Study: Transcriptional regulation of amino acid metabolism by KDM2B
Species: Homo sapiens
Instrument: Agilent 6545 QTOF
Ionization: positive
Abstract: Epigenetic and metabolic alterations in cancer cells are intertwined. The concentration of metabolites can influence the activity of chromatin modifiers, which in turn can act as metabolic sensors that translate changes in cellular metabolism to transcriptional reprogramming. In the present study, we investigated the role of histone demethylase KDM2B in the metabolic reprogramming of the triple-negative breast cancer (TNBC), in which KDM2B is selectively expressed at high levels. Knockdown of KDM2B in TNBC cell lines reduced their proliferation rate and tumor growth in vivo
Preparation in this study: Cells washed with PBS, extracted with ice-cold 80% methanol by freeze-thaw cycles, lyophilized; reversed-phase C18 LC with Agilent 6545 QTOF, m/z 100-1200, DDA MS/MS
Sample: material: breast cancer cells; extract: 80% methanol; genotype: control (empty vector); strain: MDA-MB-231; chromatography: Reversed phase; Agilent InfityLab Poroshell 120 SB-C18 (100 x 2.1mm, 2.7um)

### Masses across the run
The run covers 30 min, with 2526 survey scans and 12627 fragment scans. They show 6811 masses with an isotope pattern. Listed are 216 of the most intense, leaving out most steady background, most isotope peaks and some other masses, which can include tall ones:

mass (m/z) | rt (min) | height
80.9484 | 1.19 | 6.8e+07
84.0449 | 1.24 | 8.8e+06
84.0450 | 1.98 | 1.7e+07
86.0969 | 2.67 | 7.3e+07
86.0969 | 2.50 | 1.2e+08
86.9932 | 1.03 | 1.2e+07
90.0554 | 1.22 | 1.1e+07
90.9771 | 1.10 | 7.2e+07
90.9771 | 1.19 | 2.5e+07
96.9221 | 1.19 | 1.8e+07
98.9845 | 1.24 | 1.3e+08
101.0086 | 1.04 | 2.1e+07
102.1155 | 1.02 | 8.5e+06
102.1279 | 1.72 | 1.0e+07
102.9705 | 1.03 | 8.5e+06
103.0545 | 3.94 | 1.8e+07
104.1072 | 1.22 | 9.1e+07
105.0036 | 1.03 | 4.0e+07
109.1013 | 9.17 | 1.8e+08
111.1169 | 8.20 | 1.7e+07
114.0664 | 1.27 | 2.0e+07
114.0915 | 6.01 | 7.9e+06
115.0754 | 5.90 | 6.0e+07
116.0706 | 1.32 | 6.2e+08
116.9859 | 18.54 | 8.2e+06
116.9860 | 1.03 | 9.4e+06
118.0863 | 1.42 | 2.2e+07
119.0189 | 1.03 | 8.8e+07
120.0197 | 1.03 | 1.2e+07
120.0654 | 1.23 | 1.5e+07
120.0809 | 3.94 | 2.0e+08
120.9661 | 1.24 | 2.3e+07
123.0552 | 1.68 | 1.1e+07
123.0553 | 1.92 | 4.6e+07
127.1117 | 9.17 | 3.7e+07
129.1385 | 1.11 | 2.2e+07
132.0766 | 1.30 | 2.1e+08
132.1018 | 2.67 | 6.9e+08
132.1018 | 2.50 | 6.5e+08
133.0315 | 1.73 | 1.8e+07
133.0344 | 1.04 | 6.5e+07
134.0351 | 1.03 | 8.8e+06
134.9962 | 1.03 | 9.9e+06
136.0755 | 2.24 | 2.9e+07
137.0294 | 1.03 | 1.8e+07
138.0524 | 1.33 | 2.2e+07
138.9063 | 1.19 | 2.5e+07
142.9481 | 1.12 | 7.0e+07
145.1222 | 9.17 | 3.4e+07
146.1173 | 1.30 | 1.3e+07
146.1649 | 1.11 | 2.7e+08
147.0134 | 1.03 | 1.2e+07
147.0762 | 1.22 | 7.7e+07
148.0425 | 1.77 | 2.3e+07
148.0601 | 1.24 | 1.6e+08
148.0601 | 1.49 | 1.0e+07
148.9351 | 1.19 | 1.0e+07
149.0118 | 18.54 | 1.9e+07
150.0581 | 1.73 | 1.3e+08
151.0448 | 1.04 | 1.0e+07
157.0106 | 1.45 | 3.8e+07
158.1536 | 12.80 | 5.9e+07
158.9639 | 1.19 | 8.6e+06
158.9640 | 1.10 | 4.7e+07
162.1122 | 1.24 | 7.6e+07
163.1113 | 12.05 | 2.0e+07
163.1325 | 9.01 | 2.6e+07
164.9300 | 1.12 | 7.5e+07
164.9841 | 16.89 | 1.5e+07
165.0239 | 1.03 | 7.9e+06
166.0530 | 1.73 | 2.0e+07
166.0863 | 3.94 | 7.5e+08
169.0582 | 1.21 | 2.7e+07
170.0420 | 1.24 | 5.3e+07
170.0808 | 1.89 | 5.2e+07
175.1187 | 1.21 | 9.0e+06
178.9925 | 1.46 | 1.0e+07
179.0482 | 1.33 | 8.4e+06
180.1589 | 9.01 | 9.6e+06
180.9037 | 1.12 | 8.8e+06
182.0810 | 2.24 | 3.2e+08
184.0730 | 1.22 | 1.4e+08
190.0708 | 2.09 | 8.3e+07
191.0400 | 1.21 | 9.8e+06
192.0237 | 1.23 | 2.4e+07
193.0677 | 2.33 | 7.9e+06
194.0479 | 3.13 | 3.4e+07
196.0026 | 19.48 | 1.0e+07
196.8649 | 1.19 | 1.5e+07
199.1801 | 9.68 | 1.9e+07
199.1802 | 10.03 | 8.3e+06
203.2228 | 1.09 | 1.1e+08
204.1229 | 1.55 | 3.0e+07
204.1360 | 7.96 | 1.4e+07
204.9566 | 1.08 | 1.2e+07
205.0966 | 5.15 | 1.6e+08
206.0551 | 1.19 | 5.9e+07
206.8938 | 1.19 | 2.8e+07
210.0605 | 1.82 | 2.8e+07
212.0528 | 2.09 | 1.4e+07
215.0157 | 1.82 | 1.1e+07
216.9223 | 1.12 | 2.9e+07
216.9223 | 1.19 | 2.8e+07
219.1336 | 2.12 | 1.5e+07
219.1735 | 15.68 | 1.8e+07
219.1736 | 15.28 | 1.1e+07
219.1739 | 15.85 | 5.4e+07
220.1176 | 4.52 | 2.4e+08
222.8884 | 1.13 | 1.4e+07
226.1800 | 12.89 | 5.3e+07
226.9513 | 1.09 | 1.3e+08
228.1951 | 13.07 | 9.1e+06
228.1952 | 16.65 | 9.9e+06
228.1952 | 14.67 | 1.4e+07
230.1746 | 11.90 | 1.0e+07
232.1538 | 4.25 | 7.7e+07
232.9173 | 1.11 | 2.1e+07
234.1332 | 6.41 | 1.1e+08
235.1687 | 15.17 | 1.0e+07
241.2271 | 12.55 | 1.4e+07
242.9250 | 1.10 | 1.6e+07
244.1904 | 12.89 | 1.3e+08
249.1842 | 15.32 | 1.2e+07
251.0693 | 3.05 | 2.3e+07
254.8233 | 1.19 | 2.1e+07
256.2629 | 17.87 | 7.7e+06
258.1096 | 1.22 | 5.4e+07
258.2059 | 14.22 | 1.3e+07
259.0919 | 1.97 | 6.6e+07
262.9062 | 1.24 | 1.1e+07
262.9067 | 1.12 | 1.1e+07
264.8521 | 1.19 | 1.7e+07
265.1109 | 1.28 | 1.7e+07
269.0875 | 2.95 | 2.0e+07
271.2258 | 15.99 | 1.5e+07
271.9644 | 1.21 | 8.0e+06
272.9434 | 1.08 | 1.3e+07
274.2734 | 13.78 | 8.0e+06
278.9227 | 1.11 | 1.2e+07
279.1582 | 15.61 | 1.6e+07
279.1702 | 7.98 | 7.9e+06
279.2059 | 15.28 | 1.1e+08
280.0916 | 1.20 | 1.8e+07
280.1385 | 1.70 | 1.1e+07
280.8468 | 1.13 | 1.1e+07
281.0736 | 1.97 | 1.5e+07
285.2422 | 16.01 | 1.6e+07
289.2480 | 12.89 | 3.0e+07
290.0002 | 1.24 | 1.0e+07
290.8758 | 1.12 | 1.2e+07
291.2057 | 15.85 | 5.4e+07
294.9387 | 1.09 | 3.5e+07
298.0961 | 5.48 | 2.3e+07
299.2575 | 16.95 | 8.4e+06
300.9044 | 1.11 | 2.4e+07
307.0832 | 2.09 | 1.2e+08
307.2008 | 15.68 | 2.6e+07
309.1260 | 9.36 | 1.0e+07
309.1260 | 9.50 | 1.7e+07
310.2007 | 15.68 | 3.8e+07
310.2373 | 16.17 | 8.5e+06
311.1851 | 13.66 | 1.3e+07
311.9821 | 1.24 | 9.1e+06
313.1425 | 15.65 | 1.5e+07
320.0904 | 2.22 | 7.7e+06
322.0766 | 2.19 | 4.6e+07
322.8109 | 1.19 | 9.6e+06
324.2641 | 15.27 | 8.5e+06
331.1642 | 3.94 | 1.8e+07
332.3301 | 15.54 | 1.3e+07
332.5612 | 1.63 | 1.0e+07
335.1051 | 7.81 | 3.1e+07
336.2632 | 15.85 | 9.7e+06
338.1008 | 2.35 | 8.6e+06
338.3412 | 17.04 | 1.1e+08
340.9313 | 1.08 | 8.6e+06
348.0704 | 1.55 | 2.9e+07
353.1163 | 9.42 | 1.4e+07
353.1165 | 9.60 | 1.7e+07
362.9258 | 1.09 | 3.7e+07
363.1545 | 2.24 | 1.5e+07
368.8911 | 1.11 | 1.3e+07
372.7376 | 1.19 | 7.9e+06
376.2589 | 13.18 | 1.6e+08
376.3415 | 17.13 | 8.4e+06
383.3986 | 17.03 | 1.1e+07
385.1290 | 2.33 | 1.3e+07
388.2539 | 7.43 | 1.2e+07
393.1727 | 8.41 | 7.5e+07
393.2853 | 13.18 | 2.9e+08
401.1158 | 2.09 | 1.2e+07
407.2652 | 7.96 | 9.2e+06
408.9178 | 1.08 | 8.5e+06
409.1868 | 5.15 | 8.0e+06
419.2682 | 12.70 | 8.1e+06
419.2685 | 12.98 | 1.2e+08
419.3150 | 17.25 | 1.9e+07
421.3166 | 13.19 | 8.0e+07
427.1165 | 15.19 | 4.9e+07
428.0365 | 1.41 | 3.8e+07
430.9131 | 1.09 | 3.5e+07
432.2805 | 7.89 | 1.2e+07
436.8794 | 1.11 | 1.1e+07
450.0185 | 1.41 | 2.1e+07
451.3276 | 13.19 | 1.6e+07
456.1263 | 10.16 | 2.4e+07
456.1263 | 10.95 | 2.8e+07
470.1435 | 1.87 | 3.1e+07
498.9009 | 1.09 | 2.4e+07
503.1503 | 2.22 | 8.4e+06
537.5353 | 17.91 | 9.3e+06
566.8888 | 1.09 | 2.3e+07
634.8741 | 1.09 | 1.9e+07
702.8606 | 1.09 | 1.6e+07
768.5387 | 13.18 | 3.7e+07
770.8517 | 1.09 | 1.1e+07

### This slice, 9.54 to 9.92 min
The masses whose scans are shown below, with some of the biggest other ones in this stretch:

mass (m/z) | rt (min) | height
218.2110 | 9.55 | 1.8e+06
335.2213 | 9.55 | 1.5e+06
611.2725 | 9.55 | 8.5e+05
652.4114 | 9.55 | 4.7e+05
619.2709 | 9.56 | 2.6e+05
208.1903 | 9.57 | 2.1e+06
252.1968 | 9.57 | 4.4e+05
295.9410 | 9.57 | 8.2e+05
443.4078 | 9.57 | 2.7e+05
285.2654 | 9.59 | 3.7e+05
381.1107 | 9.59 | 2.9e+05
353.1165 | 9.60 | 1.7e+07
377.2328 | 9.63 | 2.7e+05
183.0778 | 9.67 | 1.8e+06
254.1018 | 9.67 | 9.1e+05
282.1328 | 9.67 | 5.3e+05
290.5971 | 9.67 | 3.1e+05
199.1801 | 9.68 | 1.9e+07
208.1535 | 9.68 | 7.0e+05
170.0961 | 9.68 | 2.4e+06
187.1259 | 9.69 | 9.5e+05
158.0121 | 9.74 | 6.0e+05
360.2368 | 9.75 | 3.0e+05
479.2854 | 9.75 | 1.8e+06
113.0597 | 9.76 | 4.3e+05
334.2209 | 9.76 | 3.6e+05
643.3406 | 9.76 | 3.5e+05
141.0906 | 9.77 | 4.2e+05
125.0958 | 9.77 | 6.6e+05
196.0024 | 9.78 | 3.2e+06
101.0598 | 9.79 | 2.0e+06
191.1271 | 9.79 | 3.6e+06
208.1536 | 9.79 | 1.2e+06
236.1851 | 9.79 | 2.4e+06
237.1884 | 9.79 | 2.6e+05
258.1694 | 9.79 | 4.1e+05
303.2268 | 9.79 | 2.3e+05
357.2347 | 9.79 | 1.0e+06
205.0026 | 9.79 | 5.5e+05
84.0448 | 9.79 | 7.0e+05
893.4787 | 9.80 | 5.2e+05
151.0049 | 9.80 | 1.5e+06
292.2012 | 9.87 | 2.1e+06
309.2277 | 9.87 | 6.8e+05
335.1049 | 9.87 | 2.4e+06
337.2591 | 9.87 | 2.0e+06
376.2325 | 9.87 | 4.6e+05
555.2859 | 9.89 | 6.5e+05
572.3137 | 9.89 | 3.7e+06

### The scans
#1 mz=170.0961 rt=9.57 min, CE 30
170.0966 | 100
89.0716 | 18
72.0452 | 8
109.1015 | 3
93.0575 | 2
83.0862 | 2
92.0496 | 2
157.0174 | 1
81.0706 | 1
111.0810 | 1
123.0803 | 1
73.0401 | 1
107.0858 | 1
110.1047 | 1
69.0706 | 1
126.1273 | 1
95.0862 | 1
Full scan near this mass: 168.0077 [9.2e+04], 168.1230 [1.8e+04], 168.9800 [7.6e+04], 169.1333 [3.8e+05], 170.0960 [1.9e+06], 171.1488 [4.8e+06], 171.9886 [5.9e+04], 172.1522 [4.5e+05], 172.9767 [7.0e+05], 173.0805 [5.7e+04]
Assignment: The ion is C12H12N+.

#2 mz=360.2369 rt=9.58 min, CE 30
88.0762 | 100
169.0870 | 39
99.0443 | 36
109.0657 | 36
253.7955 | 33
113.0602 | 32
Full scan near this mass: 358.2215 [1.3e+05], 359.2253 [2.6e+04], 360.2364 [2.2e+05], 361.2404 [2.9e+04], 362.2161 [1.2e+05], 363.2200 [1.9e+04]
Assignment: Ion formula probably C18H34NO6+. A better scan would help confirm this. Estimated probability 0.78.
Annotated peaks: 169.0870 C9H13O3+ | 113.0602 C6H9O2+ | 109.0657 C7H9O+ | 99.0443 C5H7O2+ | 88.0762 C4H10NO+

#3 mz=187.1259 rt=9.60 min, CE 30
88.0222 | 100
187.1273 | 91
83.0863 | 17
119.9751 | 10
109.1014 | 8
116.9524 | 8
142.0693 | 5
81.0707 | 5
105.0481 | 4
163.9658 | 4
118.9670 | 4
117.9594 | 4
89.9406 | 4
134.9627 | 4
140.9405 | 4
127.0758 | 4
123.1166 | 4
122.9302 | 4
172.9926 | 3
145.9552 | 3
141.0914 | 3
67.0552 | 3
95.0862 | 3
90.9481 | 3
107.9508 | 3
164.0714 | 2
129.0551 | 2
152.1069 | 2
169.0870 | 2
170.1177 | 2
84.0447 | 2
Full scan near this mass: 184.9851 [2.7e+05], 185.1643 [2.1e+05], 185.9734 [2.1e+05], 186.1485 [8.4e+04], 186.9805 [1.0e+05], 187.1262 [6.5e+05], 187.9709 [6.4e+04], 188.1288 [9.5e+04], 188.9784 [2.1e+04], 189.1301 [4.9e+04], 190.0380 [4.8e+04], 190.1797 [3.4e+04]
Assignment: Tentatively 3-cyclohexyl-1,1-dimethylthiourea, CN(C)C(=S)NC1CCCCC1 (C9H18N2S, [M+H]+). Estimated probability 0.60.
Annotated peaks: 187.1273 C9H19N2S+ precursor | 142.0693 C7H12NS+ loss of C2H7N | 109.1014 C8H13+ loss of CH6N2S | 105.0481 C3H9N2S+ loss of C6H10 | 88.0222 C3H6NS+ loss of C6H13N | 83.0863 C6H11+ | 81.0707 C6H9+
Chance of each structure for C9H18N2S [M+H]+: 3-cyclohexyl-1,1-dimethylthiourea, CN(C)C(=S)NC1CCCCC1 (0.60) | something else (0.40)

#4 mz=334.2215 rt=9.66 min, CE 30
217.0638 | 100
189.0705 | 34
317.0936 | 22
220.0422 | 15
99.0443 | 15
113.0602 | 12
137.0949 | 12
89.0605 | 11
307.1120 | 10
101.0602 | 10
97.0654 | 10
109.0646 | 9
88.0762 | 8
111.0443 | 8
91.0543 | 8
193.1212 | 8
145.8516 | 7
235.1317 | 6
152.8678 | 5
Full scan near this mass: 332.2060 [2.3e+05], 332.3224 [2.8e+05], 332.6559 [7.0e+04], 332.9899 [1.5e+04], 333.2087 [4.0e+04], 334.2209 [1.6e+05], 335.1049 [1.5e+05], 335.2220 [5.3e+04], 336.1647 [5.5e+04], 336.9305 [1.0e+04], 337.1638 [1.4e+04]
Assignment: Ion formula probably C16H32NO6+. The call may need more than this one scan. Much of the strong signal is not assigned to this ion.

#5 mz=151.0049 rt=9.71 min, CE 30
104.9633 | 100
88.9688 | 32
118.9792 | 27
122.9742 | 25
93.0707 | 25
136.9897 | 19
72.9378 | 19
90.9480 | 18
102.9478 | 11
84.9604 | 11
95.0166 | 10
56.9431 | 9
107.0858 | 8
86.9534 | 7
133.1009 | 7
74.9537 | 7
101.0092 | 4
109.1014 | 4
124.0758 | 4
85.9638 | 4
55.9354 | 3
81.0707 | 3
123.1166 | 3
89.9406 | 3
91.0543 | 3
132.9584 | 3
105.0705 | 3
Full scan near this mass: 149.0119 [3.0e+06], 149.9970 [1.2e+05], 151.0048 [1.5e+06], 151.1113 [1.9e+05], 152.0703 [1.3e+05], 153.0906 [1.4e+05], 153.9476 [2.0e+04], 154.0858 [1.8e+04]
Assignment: Likely inorganic or metal-containing ion. Estimated probability 0.80.

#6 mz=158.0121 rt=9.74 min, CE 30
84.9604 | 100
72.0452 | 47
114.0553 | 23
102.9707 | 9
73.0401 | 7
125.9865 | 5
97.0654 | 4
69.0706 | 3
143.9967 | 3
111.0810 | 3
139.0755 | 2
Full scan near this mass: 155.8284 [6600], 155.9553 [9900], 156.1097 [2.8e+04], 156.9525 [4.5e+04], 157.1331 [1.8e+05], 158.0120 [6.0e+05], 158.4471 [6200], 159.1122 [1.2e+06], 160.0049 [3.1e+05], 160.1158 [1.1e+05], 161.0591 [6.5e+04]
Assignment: Unassigned.

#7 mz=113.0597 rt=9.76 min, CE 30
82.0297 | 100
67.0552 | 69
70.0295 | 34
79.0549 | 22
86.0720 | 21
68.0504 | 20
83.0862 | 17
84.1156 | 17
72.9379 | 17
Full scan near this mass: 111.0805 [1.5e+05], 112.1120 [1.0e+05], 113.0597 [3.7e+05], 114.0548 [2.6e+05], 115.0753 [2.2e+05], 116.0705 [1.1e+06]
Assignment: Likely formula C6H8O2 ([M+H]+, ion C6H9O2+). Much of the strong signal is not assigned to this ion.

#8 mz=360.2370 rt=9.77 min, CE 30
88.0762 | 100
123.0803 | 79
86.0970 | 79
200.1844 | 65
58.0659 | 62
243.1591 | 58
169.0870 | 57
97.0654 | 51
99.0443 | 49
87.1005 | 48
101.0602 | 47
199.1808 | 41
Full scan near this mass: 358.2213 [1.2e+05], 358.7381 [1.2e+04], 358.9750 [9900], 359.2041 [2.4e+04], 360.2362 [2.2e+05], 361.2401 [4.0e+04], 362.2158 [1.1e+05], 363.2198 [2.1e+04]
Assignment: Ion formula probably C18H34NO6+. Estimated probability 0.80.
Annotated peaks: 243.1591 C13H23O4+ | 169.0870 C9H13O3+ | 123.0803 C8H11O+ | 101.0602 C5H9O2+ | 99.0443 C5H7O2+ | 97.0654 C6H9O+ | 88.0762 C4H10NO+ | 86.0970 C5H12N+ | 58.0659 C3H8N+

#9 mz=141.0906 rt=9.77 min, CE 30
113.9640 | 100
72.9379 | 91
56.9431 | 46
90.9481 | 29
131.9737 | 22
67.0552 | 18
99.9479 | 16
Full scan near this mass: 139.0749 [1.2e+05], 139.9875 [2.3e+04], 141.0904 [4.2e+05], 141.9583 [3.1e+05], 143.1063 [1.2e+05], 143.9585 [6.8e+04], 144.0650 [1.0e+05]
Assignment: Likely formula C8H12O2 ([M+H]+, ion C8H13O2+). Much of the strong signal is not assigned to this ion.

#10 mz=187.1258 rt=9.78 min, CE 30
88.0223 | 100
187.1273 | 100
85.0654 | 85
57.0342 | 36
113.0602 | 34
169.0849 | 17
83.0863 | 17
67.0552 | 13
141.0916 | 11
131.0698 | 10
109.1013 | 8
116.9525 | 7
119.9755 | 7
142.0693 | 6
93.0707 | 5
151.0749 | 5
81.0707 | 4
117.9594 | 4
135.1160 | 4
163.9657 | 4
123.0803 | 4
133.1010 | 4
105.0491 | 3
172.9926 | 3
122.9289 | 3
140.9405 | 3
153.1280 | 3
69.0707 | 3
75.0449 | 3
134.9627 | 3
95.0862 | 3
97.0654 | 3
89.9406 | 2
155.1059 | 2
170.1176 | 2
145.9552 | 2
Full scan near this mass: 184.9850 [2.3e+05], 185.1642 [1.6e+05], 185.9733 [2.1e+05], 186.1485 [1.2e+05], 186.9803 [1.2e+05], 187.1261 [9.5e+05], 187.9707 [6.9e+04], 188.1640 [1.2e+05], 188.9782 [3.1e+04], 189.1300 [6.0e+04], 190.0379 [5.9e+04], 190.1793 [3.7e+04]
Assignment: Ion formula probably C9H19N2S+.

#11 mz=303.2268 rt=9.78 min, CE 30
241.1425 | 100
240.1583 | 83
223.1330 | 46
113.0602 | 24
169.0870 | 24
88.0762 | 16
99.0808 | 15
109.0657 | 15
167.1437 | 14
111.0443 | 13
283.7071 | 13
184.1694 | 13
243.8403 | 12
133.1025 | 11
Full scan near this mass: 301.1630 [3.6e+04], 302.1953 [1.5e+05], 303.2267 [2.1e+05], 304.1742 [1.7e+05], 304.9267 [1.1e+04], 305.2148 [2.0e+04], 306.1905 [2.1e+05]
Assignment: By mass alone: 167.1437 C11H19O+, 113.0602 C6H9O2+, 99.0808 C6H11O+, 88.0762 C4H10NO+.

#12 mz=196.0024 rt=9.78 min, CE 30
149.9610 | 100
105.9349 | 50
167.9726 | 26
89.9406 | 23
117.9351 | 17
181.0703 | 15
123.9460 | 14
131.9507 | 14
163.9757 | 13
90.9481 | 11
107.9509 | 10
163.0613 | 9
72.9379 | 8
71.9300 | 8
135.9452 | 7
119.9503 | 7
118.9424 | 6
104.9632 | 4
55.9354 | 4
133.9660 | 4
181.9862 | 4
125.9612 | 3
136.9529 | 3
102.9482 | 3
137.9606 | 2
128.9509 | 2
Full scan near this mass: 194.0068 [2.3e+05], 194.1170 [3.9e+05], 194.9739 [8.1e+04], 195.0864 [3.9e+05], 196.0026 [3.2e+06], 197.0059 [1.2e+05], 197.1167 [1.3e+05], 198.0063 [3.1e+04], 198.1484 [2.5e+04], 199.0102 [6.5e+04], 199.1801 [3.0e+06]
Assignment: Likely inorganic or metal-containing ion. Estimated probability 0.80.

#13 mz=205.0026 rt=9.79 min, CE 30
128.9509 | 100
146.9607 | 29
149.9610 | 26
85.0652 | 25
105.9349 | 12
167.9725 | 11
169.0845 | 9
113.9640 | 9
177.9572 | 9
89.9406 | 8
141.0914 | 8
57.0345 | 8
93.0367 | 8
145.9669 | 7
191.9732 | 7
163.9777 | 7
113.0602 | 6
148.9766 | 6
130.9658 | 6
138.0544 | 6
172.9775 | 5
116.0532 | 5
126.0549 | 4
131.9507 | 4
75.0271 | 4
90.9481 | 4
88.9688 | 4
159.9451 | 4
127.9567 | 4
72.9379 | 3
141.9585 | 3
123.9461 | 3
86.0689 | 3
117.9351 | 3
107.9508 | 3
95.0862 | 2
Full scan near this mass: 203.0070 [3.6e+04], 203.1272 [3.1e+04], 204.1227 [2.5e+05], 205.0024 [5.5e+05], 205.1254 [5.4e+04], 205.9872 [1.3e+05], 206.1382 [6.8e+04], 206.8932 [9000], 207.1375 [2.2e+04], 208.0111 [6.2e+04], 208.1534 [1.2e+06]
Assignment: Likely inorganic or metal-containing ion. Estimated probability 0.80.

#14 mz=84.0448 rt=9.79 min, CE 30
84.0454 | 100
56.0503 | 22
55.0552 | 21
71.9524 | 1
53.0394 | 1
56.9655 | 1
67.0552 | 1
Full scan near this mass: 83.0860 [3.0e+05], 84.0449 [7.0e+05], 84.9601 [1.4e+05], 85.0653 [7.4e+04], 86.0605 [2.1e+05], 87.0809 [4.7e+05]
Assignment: Precursor loses CO to 56.0503. By mass alone: 56.0503 C3H6N+.

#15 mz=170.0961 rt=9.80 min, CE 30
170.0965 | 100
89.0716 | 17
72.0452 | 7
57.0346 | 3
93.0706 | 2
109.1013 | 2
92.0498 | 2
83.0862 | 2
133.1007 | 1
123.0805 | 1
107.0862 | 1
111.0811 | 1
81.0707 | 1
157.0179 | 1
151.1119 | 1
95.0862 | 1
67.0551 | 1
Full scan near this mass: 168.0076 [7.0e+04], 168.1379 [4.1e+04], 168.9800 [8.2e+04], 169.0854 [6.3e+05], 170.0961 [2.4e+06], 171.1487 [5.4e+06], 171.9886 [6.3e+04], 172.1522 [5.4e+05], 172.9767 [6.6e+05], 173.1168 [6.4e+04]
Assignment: The ion is C12H12N+.

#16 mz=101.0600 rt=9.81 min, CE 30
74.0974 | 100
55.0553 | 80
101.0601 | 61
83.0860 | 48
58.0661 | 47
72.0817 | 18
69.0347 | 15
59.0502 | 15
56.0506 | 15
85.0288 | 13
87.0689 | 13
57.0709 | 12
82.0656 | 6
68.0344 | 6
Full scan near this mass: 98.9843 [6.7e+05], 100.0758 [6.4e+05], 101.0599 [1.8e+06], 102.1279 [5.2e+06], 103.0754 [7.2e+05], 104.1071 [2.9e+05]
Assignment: The ion is C5H9O2+. May be an in-source fragment.

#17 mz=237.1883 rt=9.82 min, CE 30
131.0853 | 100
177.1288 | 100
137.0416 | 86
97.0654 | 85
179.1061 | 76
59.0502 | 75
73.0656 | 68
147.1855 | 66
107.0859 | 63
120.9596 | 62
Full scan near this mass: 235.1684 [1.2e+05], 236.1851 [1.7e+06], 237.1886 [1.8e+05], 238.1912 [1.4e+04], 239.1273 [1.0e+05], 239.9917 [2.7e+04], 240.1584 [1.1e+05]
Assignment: The ion is C11H26NO4+. The selected precursor is its M+1 isotope peak.

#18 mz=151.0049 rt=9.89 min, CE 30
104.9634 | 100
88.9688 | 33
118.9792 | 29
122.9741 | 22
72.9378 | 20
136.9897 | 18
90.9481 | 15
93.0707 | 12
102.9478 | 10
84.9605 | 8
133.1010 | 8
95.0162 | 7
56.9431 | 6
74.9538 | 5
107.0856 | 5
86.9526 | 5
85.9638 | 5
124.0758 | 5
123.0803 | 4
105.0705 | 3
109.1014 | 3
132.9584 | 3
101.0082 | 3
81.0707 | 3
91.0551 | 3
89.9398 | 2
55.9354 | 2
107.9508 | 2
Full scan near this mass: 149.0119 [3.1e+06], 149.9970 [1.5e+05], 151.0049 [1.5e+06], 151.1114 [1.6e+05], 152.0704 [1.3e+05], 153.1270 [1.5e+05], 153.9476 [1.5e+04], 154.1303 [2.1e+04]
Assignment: Likely inorganic or metal-containing ion. Estimated probability 0.80.

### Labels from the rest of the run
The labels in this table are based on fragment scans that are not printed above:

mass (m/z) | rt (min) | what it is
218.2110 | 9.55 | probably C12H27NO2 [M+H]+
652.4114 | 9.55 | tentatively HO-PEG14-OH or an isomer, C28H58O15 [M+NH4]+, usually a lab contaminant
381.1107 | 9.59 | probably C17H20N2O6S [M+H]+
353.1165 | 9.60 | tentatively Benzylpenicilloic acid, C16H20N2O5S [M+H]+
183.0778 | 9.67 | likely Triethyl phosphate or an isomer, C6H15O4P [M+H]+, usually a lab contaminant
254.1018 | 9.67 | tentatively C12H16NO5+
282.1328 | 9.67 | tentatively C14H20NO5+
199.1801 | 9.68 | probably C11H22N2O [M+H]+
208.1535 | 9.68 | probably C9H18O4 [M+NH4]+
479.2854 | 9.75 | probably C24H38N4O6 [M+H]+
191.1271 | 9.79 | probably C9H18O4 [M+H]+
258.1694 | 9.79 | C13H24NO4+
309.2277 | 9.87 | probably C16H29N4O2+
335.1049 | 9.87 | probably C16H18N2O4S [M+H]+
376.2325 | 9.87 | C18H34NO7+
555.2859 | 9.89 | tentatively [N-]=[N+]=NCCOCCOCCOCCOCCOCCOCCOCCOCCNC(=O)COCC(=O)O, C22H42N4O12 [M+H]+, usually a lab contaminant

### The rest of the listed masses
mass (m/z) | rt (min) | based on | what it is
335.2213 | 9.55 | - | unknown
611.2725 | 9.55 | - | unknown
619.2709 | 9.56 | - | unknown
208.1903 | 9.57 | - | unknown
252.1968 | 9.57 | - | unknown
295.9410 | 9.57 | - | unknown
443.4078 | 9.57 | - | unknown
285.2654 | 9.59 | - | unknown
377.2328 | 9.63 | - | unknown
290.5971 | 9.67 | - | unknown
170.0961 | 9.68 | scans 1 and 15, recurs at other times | probably C12H12N+ (perhaps background, or a peak's tail)
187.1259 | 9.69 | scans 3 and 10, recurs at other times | tentatively 3-cyclohexyl-1,1-dimethylthiourea, C9H18N2S [M+H]+ (perhaps background, or a peak's tail)
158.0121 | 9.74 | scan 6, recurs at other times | unknown (perhaps background, or a peak's tail)
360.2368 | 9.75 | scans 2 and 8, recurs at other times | tentatively C18H34NO6+ (perhaps background, or a peak's tail)
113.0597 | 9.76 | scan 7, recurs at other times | probably C6H8O2 [M+H]+ (the spectrum may be mixed) (perhaps background, or a peak's tail)
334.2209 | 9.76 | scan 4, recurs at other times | tentatively C16H32NO6+ (the spectrum may be mixed) (perhaps background, or a peak's tail)
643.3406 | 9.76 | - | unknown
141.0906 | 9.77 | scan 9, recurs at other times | probably C8H12O2 [M+H]+ (the spectrum may be mixed) (perhaps background, or a peak's tail)
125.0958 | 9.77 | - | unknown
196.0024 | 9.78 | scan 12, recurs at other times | probably an inorganic or metal-containing ion (perhaps background, or a peak's tail)
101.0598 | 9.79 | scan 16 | probably C5H9O2+
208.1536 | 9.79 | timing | probably [M+NH4]+ of the molecule that gives 191.1271 (C9H18O4)
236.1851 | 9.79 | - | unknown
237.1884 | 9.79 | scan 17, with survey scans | probably an isotope peak of 236.1851
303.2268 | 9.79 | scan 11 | unknown
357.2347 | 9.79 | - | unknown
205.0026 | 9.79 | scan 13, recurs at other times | probably an inorganic or metal-containing ion (perhaps background, or a peak's tail)
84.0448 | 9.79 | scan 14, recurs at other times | unknown (perhaps background, or a peak's tail)
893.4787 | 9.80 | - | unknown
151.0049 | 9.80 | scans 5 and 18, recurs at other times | probably an inorganic or metal-containing ion (perhaps background, or a peak's tail)
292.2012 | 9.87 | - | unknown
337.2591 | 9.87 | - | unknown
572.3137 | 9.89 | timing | probably [M+NH4]+ of the molecule that gives 555.2859 (C22H42N4O12), usually a lab contaminant

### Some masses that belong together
- At 9.79 min, 2 masses probably come from one molecule, C9H18O4: 191.1271 [M+H]+ and 208.1536 [M+NH4]+.
- At 9.89 min, 2 masses probably come from one molecule, tentatively [N-]=[N+]=NCCOCCOCCOCCOCCOCCOCCOCCOCCNC(=O)COCC(=O)O (C22H42N4O12), usually a lab contaminant: 555.2859 [M+H]+ and 572.3137 [M+NH4]+.